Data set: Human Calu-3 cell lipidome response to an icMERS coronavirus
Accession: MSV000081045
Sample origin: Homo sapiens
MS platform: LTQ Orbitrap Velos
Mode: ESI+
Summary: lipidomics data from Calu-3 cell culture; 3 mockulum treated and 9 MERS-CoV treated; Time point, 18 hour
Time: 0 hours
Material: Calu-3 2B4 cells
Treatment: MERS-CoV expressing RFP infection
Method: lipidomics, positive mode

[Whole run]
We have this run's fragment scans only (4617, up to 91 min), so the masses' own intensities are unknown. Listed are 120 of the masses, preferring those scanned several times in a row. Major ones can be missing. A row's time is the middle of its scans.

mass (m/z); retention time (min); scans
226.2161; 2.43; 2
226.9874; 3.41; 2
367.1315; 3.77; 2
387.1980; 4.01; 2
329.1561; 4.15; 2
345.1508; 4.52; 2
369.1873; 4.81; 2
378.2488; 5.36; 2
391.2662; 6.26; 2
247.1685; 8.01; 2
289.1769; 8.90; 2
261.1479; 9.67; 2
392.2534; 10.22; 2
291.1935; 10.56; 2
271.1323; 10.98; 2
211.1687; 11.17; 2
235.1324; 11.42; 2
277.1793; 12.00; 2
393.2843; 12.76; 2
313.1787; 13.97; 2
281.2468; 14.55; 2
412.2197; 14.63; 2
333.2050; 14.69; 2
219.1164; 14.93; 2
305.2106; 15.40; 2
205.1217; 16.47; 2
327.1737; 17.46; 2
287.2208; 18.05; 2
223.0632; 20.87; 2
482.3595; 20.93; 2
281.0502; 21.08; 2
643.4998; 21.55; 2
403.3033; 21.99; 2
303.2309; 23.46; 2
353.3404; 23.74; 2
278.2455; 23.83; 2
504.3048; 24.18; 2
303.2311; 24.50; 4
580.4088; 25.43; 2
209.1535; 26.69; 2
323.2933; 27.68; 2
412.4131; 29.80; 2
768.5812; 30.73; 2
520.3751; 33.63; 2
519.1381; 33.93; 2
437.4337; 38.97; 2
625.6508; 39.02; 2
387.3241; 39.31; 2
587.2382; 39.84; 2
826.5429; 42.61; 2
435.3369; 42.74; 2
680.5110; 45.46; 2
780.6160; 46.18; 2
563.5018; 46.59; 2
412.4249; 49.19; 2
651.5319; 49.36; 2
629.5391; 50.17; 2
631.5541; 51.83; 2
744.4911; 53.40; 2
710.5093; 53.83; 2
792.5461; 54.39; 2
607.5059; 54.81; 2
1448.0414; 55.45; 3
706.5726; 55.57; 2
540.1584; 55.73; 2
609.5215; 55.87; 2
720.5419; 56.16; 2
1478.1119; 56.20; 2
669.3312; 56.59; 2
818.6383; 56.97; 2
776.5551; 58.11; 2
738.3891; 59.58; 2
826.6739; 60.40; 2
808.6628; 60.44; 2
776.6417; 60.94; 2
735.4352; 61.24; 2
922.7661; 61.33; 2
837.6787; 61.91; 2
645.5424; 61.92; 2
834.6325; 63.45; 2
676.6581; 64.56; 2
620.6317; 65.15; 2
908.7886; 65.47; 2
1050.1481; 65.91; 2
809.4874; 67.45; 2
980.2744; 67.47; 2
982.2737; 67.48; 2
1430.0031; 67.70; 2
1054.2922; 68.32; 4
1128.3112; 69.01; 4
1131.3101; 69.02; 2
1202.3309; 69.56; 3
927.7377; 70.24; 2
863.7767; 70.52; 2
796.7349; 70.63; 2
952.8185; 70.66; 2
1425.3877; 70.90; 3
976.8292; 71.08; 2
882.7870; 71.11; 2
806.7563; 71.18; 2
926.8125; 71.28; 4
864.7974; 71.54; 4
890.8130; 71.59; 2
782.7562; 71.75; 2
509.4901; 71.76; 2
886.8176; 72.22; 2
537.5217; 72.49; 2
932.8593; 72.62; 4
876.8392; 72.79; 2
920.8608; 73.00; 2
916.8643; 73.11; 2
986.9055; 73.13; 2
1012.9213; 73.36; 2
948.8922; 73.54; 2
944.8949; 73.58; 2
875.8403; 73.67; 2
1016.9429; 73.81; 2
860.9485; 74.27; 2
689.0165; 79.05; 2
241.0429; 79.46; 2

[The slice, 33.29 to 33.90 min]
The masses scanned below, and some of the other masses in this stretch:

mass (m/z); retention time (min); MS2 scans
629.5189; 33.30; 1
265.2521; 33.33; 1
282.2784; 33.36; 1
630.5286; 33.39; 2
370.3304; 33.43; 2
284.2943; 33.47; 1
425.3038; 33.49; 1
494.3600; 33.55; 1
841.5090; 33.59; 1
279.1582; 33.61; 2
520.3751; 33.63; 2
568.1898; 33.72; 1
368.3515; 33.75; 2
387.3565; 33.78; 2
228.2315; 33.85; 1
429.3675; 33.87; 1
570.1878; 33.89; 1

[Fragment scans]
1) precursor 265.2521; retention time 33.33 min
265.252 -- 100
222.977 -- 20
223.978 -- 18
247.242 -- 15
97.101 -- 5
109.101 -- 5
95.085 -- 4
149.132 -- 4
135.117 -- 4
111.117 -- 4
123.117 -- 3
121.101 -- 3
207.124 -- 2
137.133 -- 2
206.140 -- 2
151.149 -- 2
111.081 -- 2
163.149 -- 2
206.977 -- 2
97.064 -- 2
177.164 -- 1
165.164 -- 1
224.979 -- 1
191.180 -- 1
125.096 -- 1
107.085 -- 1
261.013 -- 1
The ion is C18H33O+. Likely class: Fatty Acyls.
Assigned peaks:
- m/z 95.085 C7H11+ (loss of C11H22O)
- m/z 97.064 C6H9O+ (loss of C12H24)
- m/z 97.101 C7H13+ (loss of C11H20O)
- m/z 109.101 C8H13+ (loss of C10H20O)
- m/z 111.081 C7H11O+ (loss of C11H22)
- m/z 111.117 C8H15+ (loss of C10H18O)
- m/z 121.101 C9H13+ (loss of C9H20O)
- m/z 123.117 C9H15+ (loss of C9H18O)
- m/z 125.096 C8H13O+ (loss of C10H20)
- m/z 135.117 C10H15+ (loss of C8H18O)
- m/z 137.133 C10H17+ (loss of C8H16O)
- m/z 149.132 C11H17+ (loss of C7H16O)
- m/z 151.149 C11H19+ (loss of C7H14O)
- m/z 163.149 C12H19+ (loss of C6H14O)
- m/z 165.164 C12H21+ (loss of C6H12O)
- m/z 177.164 C13H21+ (loss of C5H12O)
- m/z 191.180 C14H23+ (loss of C4H10O)
- m/z 247.242 C18H31+ (loss of H2O)
- m/z 265.252 C18H33O+ (precursor)

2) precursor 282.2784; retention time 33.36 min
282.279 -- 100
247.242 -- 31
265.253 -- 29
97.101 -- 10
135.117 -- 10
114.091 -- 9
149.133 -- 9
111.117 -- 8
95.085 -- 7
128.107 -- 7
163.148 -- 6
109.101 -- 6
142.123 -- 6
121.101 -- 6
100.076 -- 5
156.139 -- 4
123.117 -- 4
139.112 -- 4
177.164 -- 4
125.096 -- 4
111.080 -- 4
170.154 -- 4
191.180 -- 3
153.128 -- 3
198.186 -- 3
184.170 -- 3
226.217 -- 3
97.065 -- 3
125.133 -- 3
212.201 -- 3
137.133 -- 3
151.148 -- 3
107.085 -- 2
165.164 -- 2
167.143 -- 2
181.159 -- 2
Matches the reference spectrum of FA 18:1 amide: C18H35NO, ion [M+H]+. Compound class: fatty acid amide.
Assigned peaks:
- m/z 95.085 C7H11+ (loss of C11H25NO)
- m/z 97.065 C6H9O+ (loss of C12H27N)
- m/z 97.101 C7H13+ (loss of C11H23NO)
- m/z 100.076 C5H10NO+ (loss of C13H26)
- m/z 107.085 C8H11+
- m/z 109.101 C8H13+ (loss of C10H23NO)
- m/z 111.080 C7H11O+ (loss of C11H25N)
- m/z 111.117 C8H15+ (loss of C10H21NO)
- m/z 114.091 C6H12NO+ (loss of C12H24)
- m/z 121.101 C9H13+
- m/z 123.117 C9H15+ (loss of C9H21NO)
- m/z 125.096 C8H13O+ (loss of C10H23N)
- m/z 125.133 C9H17+ (loss of C9H19NO)
- m/z 128.107 C7H14NO+ (loss of C11H22)
- m/z 135.117 C10H15+
- m/z 137.133 C10H17+ (loss of C8H19NO)
- m/z 139.112 C9H15O+ (loss of C9H21N)
- m/z 142.123 C8H16NO+ (loss of C10H20)
- m/z 149.133 C11H17+
- m/z 151.148 C11H19+ (loss of C7H17NO)
- m/z 153.128 C10H17O+ (loss of C8H19N)
- m/z 156.139 C9H18NO+ (loss of C9H18)
- m/z 165.164 C12H21+ (loss of C6H15NO)
- m/z 167.143 C11H19O+ (loss of C7H17N)
- m/z 170.154 C10H20NO+ (loss of C8H16)
- m/z 181.159 C12H21O+ (loss of C6H15N)
- m/z 184.170 C11H22NO+ (loss of C7H14)
- m/z 198.186 C12H24NO+ (loss of C6H12)
- m/z 212.201 C13H26NO+ (loss of C5H10)
- m/z 226.217 C14H28NO+ (loss of C4H8)
- m/z 247.242 C18H31+ (loss of H2O + NH3)
- m/z 265.253 C18H33O+ (loss of NH3)
- m/z 282.279 C18H36NO+ (precursor)

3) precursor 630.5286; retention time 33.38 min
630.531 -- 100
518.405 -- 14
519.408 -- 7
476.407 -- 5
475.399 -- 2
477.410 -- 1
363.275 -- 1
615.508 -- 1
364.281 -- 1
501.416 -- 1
Reads as inorganic or metal-containing ion. A better scan would help confirm this.

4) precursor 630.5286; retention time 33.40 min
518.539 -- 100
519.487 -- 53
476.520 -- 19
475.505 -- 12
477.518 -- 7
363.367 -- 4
Reads as inorganic or metal-containing ion.

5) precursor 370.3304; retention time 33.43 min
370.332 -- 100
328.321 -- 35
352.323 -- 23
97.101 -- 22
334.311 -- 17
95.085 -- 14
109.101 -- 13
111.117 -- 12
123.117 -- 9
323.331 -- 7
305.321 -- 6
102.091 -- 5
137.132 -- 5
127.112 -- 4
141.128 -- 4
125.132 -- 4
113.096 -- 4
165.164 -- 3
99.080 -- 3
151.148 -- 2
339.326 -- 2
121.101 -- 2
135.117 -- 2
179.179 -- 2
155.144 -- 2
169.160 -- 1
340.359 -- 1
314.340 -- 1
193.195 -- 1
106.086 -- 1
C22H44NO3+; most likely C22H43NO3 as [M+H]+. No structure assigned.
Assigned peaks:
- m/z 95.085 C7H11+
- m/z 97.101 C7H13+
- m/z 99.080 C6H11O+
- m/z 102.091 C5H12NO+
- m/z 109.101 C8H13+
- m/z 111.117 C8H15+
- m/z 113.096 C7H13O+
- m/z 121.101 C9H13+
- m/z 123.117 C9H15+
- m/z 125.132 C9H17+
- m/z 127.112 C8H15O+
- m/z 135.117 C10H15+
- m/z 137.132 C10H17+
- m/z 141.128 C9H17O+
- m/z 151.148 C11H19+
- m/z 155.144 C10H19O+
- m/z 165.164 C12H21+
- m/z 179.179 C13H23+ (loss of C9H21NO3)
- m/z 328.321 C20H42NO2+ (loss of C2H2O)
- m/z 334.311 C22H40NO+ (loss of 2 H2O)
- m/z 352.323 C22H42NO2+ (loss of H2O)
- m/z 370.332 C22H44NO3+ (precursor)

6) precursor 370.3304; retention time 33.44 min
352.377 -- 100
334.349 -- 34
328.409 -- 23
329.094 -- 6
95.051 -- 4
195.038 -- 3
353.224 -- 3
The ion is C22H44NO3+. A better scan would help confirm this. Some main peaks are unassigned, so the spectrum may be mixed.

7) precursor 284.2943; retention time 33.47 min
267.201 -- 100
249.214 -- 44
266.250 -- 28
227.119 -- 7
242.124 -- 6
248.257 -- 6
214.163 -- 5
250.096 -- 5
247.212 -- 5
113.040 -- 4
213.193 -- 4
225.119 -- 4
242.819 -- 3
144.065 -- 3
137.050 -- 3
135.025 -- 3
Best ion formula, uncertain: C18H38NO+. Some main peaks are unassigned, so the spectrum may be mixed.

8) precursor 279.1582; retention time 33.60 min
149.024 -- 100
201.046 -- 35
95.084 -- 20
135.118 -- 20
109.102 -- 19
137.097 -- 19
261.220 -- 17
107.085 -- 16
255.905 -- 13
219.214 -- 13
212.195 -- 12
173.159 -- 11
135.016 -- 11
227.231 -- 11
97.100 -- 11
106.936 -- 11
C16H23O4+; most likely C16H22O4 as [M+H]+. No structure assigned. Likely class: Benzene and substituted derivatives.
Assigned peaks:
- m/z 97.100 C7H13+ (loss of C9H10O4)
- m/z 107.085 C8H11+ (loss of C8H12O4)
- m/z 109.102 C8H13+ (loss of C8H10O4)
- m/z 135.118 C10H15+ (loss of C6H8O4)
- m/z 137.097 C9H13O+ (loss of C7H10O3)
- m/z 149.024 C8H5O3+ (loss of C8H18O)
Ranked candidates for C16H22O4 [M+H]+:
- Dibutyl phthalate, CCCCOC(=O)c1ccccc1C(=O)OCCCC 9%
- Octyl hydrogen phthalate, CCCCCCCCOC(=O)c1ccccc1C(=O)O 4%
- Diisobutyl phthalate, CC(C)COC(=O)c1ccccc1C(=O)OCC(C)C 4%
- none of these 83%

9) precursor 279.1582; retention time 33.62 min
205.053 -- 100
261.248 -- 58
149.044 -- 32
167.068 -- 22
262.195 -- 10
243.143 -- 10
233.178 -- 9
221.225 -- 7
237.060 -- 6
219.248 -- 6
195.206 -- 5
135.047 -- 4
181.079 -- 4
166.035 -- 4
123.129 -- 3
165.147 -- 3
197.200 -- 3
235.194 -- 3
The ion is C16H23O4+. A better scan would help confirm this. Some main peaks are unassigned, so the spectrum may be mixed.

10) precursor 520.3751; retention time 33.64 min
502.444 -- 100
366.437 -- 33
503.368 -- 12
The ion is C27H55NO6P+. A better scan would help confirm this. Some main peaks are unassigned, so the spectrum may be mixed.

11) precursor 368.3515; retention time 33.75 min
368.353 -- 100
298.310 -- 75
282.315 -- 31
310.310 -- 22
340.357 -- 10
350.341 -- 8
The ion is C23H46NO2+.
Assigned peaks:
- m/z 282.315 C19H40N+ (loss of C4H6O2)
- m/z 298.310 C19H40NO+ (loss of C4H6O)
- m/z 310.310 C20H40NO+ (loss of C3H6O)
- m/z 340.357 C22H46NO+ (loss of CO)
- m/z 350.341 C23H44NO+ (loss of H2O)
- m/z 368.353 C23H46NO2+ (precursor)

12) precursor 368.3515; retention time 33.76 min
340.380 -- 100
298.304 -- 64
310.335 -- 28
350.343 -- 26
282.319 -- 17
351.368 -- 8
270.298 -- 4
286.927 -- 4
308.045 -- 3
The ion is C23H46NO2+. A better scan would help confirm this. Some main peaks are unassigned, so the spectrum may be mixed.

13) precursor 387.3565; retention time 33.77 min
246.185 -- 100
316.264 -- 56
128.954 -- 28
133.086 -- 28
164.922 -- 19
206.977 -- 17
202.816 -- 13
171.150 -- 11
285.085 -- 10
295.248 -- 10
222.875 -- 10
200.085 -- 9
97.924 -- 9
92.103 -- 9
By mass alone: 171.150 C9H19N2O+, 133.086 C6H13O3+. Often a marker: 133.086 (polyethylene glycol unit); isomers are possible.

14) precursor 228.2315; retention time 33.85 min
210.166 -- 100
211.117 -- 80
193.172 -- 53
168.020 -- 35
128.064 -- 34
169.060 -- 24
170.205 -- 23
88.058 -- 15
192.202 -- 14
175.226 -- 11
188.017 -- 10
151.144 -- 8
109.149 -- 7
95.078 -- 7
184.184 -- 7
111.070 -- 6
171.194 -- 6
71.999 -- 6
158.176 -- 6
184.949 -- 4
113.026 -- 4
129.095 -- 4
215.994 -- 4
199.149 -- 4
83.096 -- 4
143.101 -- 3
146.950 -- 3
Best ion formula, uncertain: C14H30NO+. A better scan would help confirm this. Some main peaks are unassigned, so the spectrum may be mixed.

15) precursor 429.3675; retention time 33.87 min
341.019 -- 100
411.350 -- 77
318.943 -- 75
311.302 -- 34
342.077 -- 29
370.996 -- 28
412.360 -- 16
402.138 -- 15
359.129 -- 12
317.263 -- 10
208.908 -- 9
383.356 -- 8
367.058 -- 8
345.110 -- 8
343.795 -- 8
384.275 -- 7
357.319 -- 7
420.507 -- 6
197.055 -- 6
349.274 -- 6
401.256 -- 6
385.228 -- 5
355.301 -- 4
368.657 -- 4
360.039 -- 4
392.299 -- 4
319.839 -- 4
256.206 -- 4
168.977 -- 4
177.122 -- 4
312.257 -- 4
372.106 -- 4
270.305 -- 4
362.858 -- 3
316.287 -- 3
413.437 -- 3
Reads as siloxane background ion. A better scan would help confirm this.

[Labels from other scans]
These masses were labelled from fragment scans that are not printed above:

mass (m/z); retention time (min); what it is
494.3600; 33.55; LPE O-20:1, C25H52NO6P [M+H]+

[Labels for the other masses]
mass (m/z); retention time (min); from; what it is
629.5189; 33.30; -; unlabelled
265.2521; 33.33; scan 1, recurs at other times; C18H33O+ (perhaps background, or a peak's tail)
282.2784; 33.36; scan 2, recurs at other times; putatively FA 18:1 amide, C18H35NO [M+H]+, usually a lab contaminant (perhaps background, or a peak's tail)
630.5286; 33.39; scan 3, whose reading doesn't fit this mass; unlabelled
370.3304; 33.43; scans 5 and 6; probably C22H43NO3 [M+H]+
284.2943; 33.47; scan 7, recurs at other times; tentatively C18H38NO+ (the spectrum may be mixed) (perhaps background, or a peak's tail)
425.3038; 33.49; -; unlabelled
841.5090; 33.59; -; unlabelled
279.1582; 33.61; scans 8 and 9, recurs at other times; probably C16H22O4 [M+H]+ (perhaps background, or a peak's tail)
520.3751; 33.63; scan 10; probably C27H55NO6P+ (the spectrum may be mixed)
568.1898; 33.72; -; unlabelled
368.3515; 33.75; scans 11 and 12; C23H46NO2+
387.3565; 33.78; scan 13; unlabelled
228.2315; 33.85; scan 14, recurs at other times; tentatively C14H30NO+ (the spectrum may be mixed) (perhaps background, or a peak's tail)
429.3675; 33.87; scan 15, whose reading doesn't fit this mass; unlabelled
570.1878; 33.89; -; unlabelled